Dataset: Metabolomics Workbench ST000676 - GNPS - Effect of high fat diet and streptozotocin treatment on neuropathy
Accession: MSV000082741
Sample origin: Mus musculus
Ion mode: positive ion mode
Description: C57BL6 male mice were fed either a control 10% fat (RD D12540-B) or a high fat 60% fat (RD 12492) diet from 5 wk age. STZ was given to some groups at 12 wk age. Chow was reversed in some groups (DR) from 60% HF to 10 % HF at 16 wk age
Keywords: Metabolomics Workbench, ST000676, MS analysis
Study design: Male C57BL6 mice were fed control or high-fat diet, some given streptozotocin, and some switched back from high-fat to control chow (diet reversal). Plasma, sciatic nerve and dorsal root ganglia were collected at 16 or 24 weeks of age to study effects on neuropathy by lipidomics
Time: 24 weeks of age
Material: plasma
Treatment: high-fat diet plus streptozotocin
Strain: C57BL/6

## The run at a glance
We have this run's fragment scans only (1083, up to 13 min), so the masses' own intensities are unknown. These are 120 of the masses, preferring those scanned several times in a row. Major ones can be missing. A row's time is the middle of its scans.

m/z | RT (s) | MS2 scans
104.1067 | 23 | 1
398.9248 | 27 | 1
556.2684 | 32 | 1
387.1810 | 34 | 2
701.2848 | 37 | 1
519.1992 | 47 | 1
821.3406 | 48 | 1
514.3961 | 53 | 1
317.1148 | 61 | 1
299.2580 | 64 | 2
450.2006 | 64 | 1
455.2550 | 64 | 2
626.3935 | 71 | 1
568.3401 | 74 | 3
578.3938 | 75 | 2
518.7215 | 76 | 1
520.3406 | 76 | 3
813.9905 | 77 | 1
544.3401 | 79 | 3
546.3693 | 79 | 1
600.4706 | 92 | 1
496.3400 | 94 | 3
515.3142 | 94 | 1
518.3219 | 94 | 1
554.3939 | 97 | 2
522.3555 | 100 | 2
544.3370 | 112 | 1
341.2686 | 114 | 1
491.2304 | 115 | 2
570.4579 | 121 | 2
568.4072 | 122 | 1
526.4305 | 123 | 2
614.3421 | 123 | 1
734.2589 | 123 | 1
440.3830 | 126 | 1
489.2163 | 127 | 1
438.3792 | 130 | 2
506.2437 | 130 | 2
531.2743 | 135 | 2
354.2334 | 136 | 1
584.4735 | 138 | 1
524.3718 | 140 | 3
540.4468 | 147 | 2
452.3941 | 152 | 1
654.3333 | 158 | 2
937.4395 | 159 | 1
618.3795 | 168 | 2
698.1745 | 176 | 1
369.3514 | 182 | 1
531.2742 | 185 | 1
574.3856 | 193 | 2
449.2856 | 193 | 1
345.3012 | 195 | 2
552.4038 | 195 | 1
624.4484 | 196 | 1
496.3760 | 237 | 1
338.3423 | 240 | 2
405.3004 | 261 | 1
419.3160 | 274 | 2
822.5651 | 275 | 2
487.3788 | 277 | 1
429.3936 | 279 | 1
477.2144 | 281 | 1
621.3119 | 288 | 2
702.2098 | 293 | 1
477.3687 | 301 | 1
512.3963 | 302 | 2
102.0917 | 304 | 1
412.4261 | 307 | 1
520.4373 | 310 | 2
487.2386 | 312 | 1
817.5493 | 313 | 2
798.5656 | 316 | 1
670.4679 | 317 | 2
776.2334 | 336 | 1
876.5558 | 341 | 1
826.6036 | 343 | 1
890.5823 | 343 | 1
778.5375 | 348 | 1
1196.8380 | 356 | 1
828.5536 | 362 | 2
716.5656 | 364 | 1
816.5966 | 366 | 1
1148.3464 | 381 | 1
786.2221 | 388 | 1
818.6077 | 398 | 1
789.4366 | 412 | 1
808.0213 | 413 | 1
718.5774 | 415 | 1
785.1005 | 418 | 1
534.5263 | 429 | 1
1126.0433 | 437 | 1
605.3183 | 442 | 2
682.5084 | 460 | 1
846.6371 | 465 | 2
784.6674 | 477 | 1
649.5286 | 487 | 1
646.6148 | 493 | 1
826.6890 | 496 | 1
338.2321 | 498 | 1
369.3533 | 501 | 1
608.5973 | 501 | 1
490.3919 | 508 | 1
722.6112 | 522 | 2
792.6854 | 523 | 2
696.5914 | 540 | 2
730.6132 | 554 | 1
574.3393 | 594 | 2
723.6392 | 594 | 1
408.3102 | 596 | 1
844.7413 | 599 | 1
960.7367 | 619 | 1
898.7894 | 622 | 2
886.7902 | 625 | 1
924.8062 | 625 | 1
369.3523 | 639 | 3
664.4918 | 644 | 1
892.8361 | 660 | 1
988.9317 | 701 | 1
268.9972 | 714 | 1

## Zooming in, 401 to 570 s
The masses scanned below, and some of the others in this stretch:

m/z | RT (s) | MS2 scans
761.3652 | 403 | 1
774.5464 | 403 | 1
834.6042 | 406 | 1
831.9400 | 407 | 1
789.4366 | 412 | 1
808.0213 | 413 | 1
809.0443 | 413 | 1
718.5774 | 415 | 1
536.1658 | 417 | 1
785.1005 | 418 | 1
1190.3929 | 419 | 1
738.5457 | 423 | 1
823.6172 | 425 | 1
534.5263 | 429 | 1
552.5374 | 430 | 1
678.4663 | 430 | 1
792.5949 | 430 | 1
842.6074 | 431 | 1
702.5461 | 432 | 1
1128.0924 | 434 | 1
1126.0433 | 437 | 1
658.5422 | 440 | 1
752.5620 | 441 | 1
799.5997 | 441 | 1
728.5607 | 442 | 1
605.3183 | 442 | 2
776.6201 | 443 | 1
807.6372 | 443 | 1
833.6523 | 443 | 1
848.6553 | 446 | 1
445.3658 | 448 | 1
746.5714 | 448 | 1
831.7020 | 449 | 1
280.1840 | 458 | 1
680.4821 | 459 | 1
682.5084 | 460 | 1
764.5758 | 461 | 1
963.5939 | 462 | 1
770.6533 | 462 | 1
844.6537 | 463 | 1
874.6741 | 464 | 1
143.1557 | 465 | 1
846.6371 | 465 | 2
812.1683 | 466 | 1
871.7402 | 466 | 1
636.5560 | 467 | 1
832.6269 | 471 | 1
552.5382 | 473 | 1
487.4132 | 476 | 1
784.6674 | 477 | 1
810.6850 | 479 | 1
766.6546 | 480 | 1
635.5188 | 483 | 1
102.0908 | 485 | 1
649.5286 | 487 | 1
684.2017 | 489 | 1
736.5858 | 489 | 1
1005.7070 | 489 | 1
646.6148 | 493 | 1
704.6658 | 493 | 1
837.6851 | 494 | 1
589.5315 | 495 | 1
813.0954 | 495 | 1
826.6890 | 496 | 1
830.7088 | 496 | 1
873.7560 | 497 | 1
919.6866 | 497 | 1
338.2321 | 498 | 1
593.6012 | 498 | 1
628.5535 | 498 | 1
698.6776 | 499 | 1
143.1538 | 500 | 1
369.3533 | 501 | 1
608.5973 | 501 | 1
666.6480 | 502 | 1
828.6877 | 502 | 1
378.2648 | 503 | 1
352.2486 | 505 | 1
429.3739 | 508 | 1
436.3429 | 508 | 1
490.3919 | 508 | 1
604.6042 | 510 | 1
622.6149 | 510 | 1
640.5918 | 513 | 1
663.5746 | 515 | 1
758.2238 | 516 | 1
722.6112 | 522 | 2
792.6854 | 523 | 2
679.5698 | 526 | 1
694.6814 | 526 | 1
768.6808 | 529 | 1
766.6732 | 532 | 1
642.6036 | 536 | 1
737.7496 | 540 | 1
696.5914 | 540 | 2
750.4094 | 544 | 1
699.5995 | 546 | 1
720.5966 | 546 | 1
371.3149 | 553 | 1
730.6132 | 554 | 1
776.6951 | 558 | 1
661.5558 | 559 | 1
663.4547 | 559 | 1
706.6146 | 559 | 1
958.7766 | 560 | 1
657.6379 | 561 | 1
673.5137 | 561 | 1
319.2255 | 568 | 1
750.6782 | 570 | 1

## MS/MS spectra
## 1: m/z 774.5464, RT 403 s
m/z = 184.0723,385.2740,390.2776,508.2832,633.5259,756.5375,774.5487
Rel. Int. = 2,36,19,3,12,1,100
Formula only (level 4): ion C45H77NO7P+; adduct uncertain.
Peak assignments: m/z 184.0723 C5H15NO4P+ | m/z 385.2740 C25H37O3+ | m/z 508.2832 C27H43NO6P+ | m/z 633.5259 C43H69O3+ | m/z 774.5487 C45H77NO7P+ (precursor)

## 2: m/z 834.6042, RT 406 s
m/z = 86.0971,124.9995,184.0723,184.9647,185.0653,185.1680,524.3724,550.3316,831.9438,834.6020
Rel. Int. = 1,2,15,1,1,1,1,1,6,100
[M+H]+ of PC 40:6, C48H84NO8P (rule-based lipid annotation).
Peak assignments: m/z 86.0971 C5H12N+ | m/z 124.9995 C2H6O4P+ | m/z 184.0723 C5H15NO4P+ | m/z 550.3316 C30H49NO6P+ | m/z 834.6020 C48H85NO8P+ (precursor)

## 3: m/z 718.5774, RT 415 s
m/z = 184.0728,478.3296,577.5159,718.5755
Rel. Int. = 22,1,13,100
Likely the lipid PC O-32:1 (C40H80NO7P, [M+H]+).
Peak assignments: m/z 184.0728 C5H15NO4P+ | m/z 577.5159 C37H69O4+ | m/z 718.5755 C40H81NO7P+ (precursor)

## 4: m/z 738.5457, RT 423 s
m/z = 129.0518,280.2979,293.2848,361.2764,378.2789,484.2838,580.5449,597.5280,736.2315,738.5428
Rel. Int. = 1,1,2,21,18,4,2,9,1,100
Ion C42H77NO7P+, likely [M+H]+ of C42H76NO7P; structure open. Class: Glycerophospholipids.
Peak assignments: m/z 280.2979 C19H38N+ | m/z 293.2848 C20H37O+ | m/z 361.2764 C26H35N+• | m/z 378.2789 C26H36NO+ | m/z 484.2838 C25H43NO6P+ | m/z 580.5449 C40H70NO+ | m/z 738.5428 C42H77NO7P+ (precursor)

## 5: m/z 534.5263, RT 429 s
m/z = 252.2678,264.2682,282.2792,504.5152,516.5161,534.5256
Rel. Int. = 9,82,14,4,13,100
Ion formula C35H68NO2+; adduct and structure open. Class: Sphingolipids.
Peak assignments: m/z 252.2678 C17H34N+ | m/z 264.2682 C18H34N+ | m/z 282.2792 C18H36NO+ | m/z 504.5152 C34H66NO+ (loss of CH2O) | m/z 516.5161 C35H66NO+ (loss of H2O) | m/z 534.5256 C35H68NO2+ (precursor)

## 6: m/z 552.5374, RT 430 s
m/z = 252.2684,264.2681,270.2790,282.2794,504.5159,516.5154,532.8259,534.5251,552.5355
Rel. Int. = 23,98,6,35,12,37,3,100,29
Level 3: Cer 18:1;O2/17:0 | C35H69NO3 | [M+H]+.
Peak assignments: m/z 252.2684 C17H34N+ | m/z 264.2681 C18H34N+ | m/z 270.2790 C17H36NO+ | m/z 282.2794 C18H36NO+ | m/z 504.5159 C34H66NO+ (loss of CH4O2) | m/z 516.5154 C35H66NO+ (loss of 2 H2O) | m/z 534.5251 C35H68NO2+ (loss of H2O) | m/z 552.5355 C35H70NO3+ (precursor)

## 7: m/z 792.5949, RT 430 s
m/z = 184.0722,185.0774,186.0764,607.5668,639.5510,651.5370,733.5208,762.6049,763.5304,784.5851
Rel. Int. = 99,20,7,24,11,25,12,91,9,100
Ion formula probably C46H83NO7P+.

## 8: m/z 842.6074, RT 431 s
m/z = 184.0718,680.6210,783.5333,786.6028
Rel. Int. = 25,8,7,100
Ion formula probably C48H86NNaO7P+. This ion alone may not settle the call.

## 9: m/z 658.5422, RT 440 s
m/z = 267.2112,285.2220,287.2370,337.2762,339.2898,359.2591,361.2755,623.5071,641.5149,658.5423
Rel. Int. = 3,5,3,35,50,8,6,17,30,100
Ion formula C41H72NO5+; adduct and structure open. Class: Glycerolipids.
Peak assignments: m/z 267.2112 C20H27+ | m/z 285.2220 C20H29O+ | m/z 287.2370 C20H31O+ | m/z 337.2762 C24H35N+• | m/z 339.2898 C21H39O3+ | m/z 359.2591 C23H35O3+ | m/z 641.5149 C41H69O5+ (loss of NH3) | m/z 658.5423 C41H72NO5+ (precursor)

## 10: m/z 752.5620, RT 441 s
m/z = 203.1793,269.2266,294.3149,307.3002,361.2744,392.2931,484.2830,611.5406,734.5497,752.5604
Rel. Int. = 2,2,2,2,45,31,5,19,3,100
[M+H]+ of PE O-38:5, C43H78NO7P.
Peak assignments: m/z 203.1793 C15H23+ | m/z 294.3149 C20H40N+ | m/z 307.3002 C21H39O+ | m/z 361.2744 C23H37O3+ | m/z 484.2830 C25H43NO6P+ | m/z 611.5406 C41H71O3+ | m/z 734.5497 C43H77NO6P+ (loss of H2O) | m/z 752.5604 C43H79NO7P+ (precursor)

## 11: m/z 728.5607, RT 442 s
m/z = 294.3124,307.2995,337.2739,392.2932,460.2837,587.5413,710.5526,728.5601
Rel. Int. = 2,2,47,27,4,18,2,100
Tentatively the lipid PE O-36:3 (C41H78NO7P, [M+H]+).
Peak assignments: m/z 337.2739 C21H37O3+ | m/z 460.2837 C23H43NO6P+ | m/z 587.5413 C39H71O3+ | m/z 728.5601 C41H79NO7P+ (precursor)

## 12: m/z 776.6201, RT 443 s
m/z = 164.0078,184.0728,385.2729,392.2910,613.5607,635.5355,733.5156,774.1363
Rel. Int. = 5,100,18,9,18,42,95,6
phosphatidylcholine; PC 35:0; C43H86NO8P; [M+H]+.
Peak assignments: m/z 184.0728 C5H15NO4P+ | m/z 392.2910 C20H43NO4P+ | m/z 635.5355 C36H76O6P+

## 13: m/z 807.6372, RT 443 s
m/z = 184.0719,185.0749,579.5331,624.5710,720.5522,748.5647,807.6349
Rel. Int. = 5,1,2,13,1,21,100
[M+Na]+ of SM 40:2;O2, C45H89N2O6P.
Peak assignments: m/z 748.5647 C42H80NNaO6P+ (loss of C3H9N) | m/z 807.6349 C45H89N2NaO6P+ (precursor)

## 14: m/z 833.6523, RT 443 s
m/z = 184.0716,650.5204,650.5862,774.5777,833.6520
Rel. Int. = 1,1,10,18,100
[M+Na]+ of SM 42:3;O2, C47H91N2O6P.
Peak assignments: m/z 650.5204 C37H74NNaO4P+ | m/z 774.5777 C44H82NNaO6P+ (loss of C3H9N) | m/z 833.6520 C47H91N2NaO6P+ (precursor)

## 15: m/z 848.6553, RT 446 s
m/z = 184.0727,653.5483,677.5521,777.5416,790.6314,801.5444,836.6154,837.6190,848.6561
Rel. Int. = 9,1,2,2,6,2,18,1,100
Level 3: PC O-42:6 | C50H90NO7P | [M+H]+.
Peak assignments: m/z 184.0727 C5H15NO4P+ | m/z 677.5521 C41H76NO4P+• | m/z 848.6561 C50H91NO7P+ (precursor)

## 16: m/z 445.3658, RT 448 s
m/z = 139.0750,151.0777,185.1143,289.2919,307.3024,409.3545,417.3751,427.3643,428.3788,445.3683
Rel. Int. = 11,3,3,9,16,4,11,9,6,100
No formula scored well. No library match.

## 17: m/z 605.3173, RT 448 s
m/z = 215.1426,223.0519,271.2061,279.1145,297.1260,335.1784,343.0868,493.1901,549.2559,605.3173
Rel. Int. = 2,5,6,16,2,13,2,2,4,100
[M+H]+, C33H50O6P2, CC(C)(C)c1ccc(OP2OCC3(CO2)COP(Oc2ccc(C(C)(C)C)cc2C(C)(C)C)OC3)c(C(C)(C)C)c1, Bis (2,4-di-tert-butylphenyl) pentaerythritol diphosphite [level 2].
Peak assignments: m/z 215.1426 C15H19O+ | m/z 223.0519 C11H12O3P+ | m/z 271.2061 C19H27O+ | m/z 335.1784 C19H28O3P+ | m/z 605.3173 C33H51O6P2+ (precursor)

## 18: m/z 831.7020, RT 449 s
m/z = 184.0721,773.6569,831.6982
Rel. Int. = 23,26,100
Likely the lipid SM 42:1;O3 (C47H95N2O7P, [M+H]+). This scan alone may not settle the call.
Peak assignments: m/z 184.0721 C5H15NO4P+ | m/z 773.6569 C44H90N2O6P+ (loss of C3H6O) | m/z 831.6982 C47H96N2O7P+ (precursor)

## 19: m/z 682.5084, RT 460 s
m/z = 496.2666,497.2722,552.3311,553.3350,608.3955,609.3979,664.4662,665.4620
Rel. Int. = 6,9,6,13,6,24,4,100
Tentative formulas, best first: C42H68NO6+, score 0.19. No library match.

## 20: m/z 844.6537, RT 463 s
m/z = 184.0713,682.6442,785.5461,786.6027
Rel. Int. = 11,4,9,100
Ion formula probably C49H92NNaO6P+. This ion alone may not settle the call. Much of the strong signal is not assigned to this ion.

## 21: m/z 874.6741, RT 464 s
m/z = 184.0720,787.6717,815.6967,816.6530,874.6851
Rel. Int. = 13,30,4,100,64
Ion formula probably C52H93NO7P+.

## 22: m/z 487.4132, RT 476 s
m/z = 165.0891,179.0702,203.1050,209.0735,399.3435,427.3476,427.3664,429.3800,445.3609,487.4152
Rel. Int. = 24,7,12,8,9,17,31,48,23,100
Ion formula probably C32H55O3+. This scan alone may not settle the call. Much of the strong signal is not assigned to this ion.

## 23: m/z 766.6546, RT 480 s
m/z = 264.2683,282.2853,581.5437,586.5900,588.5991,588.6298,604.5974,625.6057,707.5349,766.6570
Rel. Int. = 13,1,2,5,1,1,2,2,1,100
Ion C46H88NO7+, likely [M+H-H2O]+ of C46H89NO8; structure open. This scan alone may not settle the call.
Peak assignments: m/z 264.2683 C18H34N+ | m/z 586.5900 C40H76NO+ | m/z 604.5974 C40H78NO2+ | m/z 766.6570 C46H88NO7+ (precursor)

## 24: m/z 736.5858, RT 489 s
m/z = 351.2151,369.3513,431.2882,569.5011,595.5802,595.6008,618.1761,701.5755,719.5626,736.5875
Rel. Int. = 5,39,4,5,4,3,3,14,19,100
Ion formula probably C47H78NO5+. Class: Steroids and steroid derivatives. This scan alone may not settle the call.
Peak assignments: m/z 351.2151 C20H31O5+ | m/z 369.3513 C27H45+ | m/z 595.5802 C42H75O+ | m/z 701.5755 C47H75NO3+• | m/z 719.5626 C47H75O5+ (loss of NH3) | m/z 736.5875 C47H78NO5+ (precursor)

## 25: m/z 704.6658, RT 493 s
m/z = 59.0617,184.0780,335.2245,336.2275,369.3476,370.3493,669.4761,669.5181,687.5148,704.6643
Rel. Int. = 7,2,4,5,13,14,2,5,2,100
No formula scored well. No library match.

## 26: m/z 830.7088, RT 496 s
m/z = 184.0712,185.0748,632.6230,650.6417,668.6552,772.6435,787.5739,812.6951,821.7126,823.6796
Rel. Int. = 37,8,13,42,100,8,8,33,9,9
Neutral losses: H2O to 812.6951, C6H10O5 to 668.6552, C6H12O6 to 650.6417. No formula scored well. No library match.

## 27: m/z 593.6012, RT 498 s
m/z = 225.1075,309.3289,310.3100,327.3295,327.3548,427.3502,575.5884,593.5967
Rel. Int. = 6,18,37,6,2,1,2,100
[M+H]+ of C38H76N2O2; a weak lead is CCCCCCCCCCCCCCCCCC(=O)NCCNC(=O)CCCCCCCCCCCCCCCCC or something close to it. Class: Fatty Acyls. This scan alone may not settle the call.
Peak assignments: m/z 310.3100 C20H40NO+ | m/z 575.5884 C38H75N2O+ (loss of H2O) | m/z 593.5967 C38H77N2O2+ (precursor)

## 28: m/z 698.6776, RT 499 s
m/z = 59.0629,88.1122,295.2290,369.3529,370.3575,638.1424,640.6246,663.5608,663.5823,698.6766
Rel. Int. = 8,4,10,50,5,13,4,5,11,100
[M+NH4]+ of C47H84O2; a weak lead is CCCCCCCCCCCCCCCCCCCC(=O)OC1CCC2(C)C(=CCC3C2CCC2(C)C(C(C)CCCC(C)C)CCC32)C1 or something close to it. This scan alone may not settle the call.
Candidates for C47H84O2 [M+NH4]+, with the chance of each: CCCCCCCCCCCCCCCCCCCC(=O)OC1CCC2(C)C(=CCC3C2CCC2(C)C(C(C)CCCC(C)C)CCC32)C1 (0.29) | none of these (0.71)
Peak assignments: m/z 369.3529 C27H45+ | m/z 698.6766 C47H88NO2+ (precursor)

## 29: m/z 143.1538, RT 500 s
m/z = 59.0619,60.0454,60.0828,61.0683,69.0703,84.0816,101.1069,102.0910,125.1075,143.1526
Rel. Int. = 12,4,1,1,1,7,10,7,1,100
Ion C8H19N2+, likely [M+H]+ of C8H18N2; structure open.

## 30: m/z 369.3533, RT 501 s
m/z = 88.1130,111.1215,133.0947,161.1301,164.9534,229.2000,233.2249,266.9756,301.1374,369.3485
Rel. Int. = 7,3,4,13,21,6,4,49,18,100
Fragments with one fitting formula: 88.1130 C5H14N+. No formula scored well. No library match.

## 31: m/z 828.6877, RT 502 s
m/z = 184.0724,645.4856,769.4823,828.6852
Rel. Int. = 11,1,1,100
Ion C48H95NO7P+, likely [M+H]+ of C48H94NO7P; structure open. Class: Glycerophospholipids.
Peak assignments: m/z 184.0724 C5H15NO4P+ | m/z 645.4856 C36H70O7P+ | m/z 828.6852 C48H95NO7P+ (precursor)

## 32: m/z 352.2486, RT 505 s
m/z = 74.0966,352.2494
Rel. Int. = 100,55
Ion formula C20H34NO4+; adduct and structure open. This scan alone may not settle the call.
Peak assignments: m/z 74.0966 C4H12N+ | m/z 352.2494 C20H34NO4+ (precursor)

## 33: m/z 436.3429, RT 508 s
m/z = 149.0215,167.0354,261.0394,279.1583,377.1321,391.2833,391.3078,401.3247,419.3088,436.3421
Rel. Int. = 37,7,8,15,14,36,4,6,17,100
Ion formula probably C26H46NO4+. This scan alone may not settle the call.

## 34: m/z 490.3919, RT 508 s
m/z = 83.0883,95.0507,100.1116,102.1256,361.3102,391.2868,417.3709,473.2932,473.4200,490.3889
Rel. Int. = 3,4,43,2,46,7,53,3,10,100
Ion formula probably C30H52NO4+.
Peak assignments: m/z 100.1116 C6H14N+ | m/z 361.3102 C24H41O2+ | m/z 417.3709 C28H49O2+ (loss of C2H3NO2) | m/z 490.3889 C30H52NO4+ (precursor)

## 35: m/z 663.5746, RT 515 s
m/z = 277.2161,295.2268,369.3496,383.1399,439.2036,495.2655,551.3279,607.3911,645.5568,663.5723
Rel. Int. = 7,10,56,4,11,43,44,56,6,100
Ion C45H75O3+, likely [M+H]+ of C45H74O3; structure open.

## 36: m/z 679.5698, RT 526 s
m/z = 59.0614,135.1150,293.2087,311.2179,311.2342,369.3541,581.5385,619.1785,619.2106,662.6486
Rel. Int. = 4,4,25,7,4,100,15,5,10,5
Ion formula probably C45H75O4+. This ion alone may not settle the call.

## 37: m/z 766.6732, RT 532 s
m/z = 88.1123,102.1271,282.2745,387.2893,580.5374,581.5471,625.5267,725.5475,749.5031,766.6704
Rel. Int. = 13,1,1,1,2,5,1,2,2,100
Fragments with one fitting formula: 102.1271 C6H16N+, 88.1123 C5H14N+. No formula scored well. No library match.

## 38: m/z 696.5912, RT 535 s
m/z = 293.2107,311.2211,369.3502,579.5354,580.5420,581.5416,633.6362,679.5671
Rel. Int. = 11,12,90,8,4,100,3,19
Ion C45H78NO4+, likely [M+NH4]+ of C45H74O4; structure open. Class: Steroids and steroid derivatives.
Peak assignments: m/z 293.2107 C18H29O3+ | m/z 311.2211 C18H31O4+ | m/z 369.3502 C27H45+ | m/z 579.5354 C37H71O4+ | m/z 580.5420 C40H70NO+ | m/z 679.5671 C45H75O4+ (loss of NH3)

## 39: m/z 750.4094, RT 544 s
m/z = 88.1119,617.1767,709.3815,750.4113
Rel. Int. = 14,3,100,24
Fragments with one fitting formula: 88.1119 C5H14N+. Tentative formulas, best first: C39H60NO13+, score 0.14. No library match.

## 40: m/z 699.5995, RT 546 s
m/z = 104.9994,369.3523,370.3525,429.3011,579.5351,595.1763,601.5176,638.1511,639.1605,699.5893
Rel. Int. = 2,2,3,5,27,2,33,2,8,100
Likely inorganic or metal-containing ion.

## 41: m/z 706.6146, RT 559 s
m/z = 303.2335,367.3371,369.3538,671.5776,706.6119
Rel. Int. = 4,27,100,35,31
Ion formula C47H80NO3+; adduct and structure open.

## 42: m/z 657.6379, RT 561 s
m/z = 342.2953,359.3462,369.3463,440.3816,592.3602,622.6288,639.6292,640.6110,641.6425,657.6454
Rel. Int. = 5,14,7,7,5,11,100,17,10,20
Tentative formulas, best first: C41H85O5+, score 0.55; C42H81N4O+, score 0.12. Top candidate: [M+H]+ of C41H84O5. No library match.

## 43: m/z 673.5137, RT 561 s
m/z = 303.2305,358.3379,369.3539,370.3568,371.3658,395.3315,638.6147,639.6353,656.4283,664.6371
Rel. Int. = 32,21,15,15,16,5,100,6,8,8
Likely inorganic or metal-containing ion. This scan alone may not settle the call.

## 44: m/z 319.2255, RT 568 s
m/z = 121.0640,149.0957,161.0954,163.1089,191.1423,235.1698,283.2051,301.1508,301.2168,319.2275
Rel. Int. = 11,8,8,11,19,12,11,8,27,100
Ion formula probably C20H31O3+.

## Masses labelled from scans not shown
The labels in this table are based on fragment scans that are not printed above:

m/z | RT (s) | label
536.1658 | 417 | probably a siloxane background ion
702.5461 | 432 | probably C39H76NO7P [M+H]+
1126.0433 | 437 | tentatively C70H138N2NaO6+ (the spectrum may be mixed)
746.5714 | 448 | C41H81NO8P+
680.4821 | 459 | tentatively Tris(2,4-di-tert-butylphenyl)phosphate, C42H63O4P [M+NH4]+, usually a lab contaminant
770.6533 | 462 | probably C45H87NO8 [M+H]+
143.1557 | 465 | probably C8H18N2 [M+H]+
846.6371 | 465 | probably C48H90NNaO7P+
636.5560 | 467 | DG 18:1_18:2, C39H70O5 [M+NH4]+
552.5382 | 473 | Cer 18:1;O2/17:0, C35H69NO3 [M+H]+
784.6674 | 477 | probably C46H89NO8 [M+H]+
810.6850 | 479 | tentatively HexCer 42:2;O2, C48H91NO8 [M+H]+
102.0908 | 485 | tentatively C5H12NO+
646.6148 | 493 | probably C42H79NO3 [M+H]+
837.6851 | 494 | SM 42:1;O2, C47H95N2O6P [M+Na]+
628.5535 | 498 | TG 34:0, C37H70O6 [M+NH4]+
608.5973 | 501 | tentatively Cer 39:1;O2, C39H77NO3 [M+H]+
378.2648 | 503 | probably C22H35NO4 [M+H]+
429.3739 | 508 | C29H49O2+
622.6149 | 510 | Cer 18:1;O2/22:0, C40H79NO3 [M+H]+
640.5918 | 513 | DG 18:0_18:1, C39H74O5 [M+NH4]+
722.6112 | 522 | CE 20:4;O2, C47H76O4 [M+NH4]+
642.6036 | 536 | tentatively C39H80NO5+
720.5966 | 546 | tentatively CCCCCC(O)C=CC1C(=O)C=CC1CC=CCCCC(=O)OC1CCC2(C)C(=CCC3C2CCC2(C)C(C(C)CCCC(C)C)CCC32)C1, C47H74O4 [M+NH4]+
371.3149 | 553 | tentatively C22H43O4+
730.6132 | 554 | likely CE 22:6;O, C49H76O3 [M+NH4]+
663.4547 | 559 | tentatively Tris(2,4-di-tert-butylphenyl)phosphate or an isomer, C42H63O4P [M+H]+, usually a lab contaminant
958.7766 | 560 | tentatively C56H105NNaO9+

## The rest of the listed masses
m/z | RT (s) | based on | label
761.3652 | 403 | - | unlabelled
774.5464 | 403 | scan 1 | C45H77NO7P+
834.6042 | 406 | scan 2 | PC 40:6, C48H84NO8P [M+H]+
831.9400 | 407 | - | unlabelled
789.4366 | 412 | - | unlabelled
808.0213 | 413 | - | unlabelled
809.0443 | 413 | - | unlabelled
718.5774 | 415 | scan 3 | likely PC O-32:1, C40H80NO7P [M+H]+
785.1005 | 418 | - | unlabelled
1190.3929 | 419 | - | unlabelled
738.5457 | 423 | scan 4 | probably C42H76NO7P [M+H]+
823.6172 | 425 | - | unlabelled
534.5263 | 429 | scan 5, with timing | probably [M+H-H2O]+ of the molecule that gives 552.5374 (Cer 18:1;O2/17:0)
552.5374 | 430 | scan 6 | Cer 18:1;O2/17:0, C35H69NO3 [M+H]+
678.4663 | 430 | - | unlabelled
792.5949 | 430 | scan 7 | tentatively C46H83NO7P+
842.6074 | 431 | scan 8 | tentatively C48H86NNaO7P+
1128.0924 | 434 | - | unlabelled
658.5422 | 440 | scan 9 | C41H72NO5+
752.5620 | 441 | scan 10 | PE O-38:5, C43H78NO7P [M+H]+
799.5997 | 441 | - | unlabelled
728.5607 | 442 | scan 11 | tentatively PE O-36:3, C41H78NO7P [M+H]+
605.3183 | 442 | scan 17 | putatively Bis (2,4-di-tert-butylphenyl) pentaerythritol diphosphite, C33H50O6P2 [M+H]+, usually a lab contaminant
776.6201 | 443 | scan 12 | PC 35:0, C43H86NO8P [M+H]+
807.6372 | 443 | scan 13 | SM 40:2;O2, C45H89N2O6P [M+Na]+
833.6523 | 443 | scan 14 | SM 42:3;O2, C47H91N2O6P [M+Na]+
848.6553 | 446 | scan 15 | PC O-42:6, C50H90NO7P [M+H]+
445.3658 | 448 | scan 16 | unlabelled
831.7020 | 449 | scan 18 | likely SM 42:1;O3, C47H95N2O7P [M+H]+
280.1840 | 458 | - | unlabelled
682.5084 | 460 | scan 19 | unlabelled
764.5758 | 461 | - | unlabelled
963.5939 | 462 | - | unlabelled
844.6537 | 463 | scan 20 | tentatively C49H92NNaO6P+ (the spectrum may be mixed)
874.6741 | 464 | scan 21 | tentatively C52H93NO7P+
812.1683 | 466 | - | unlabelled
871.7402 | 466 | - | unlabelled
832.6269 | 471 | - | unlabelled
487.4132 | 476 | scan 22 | tentatively C32H55O3+ (the spectrum may be mixed)
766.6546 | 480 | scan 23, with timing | probably [M+H-H2O]+ of the molecule that gives 784.6674 (C46H89NO8)
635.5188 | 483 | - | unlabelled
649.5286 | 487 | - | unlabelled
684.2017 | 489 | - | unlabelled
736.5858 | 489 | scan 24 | tentatively C47H78NO5+
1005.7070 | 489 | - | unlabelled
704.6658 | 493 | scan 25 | unlabelled
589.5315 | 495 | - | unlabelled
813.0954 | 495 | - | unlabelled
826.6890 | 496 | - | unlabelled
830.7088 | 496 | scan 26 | unlabelled
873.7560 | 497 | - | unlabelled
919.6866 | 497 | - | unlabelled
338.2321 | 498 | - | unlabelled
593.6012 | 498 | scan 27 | tentatively CCCCCCCCCCCCCCCCCC(=O)NCCNC(=O)CCCCCCCCCCCCCCCCC or an isomer, C38H76N2O2 [M+H]+, usually a lab contaminant
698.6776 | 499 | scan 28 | tentatively CCCCCCCCCCCCCCCCCCCC(=O)OC1CCC2(C)C(=CCC3C2CCC2(C)C(C(C)CCCC(C)C)CCC32)C1 or an isomer, C47H84O2 [M+NH4]+
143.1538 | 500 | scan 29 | probably C8H18N2 [M+H]+
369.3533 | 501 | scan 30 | unlabelled
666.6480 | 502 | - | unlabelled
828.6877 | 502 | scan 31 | probably C48H94NO7P [M+H]+
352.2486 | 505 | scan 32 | probably C20H34NO4+
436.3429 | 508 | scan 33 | tentatively C26H46NO4+
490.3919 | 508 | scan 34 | tentatively C30H52NO4+
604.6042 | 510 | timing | probably [M+H-H2O]+ of the molecule that gives 622.6149 (Cer 18:1;O2/22:0)
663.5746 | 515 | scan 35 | probably C45H74O3 [M+H]+
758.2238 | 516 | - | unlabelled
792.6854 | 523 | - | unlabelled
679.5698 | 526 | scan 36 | tentatively C45H75O4+
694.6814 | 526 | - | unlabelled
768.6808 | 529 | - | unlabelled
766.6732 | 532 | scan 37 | unlabelled
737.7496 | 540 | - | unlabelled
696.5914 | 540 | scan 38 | probably C45H74O4 [M+NH4]+
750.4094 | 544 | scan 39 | unlabelled
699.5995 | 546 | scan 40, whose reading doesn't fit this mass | unlabelled
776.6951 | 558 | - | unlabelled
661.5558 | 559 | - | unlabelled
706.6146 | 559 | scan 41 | probably C47H80NO3+
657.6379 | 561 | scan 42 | unlabelled
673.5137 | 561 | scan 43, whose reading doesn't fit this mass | unlabelled
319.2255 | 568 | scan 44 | tentatively C20H31O3+
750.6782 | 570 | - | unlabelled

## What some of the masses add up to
- At 430 s, 2 masses probably come from one molecule, Cer 18:1;O2/17:0 (C35H69NO3): 552.5374 [M+H]+ and 534.5263 [M+H-H2O]+.
- At 477 s, 2 masses probably come from one molecule, C46H89NO8: 784.6674 [M+H]+ and 766.6546 [M+H-H2O]+.
- At 510 s, 2 masses probably come from one molecule, Cer 18:1;O2/22:0 (C40H79NO3): 622.6149 [M+H]+ and 604.6042 [M+H-H2O]+.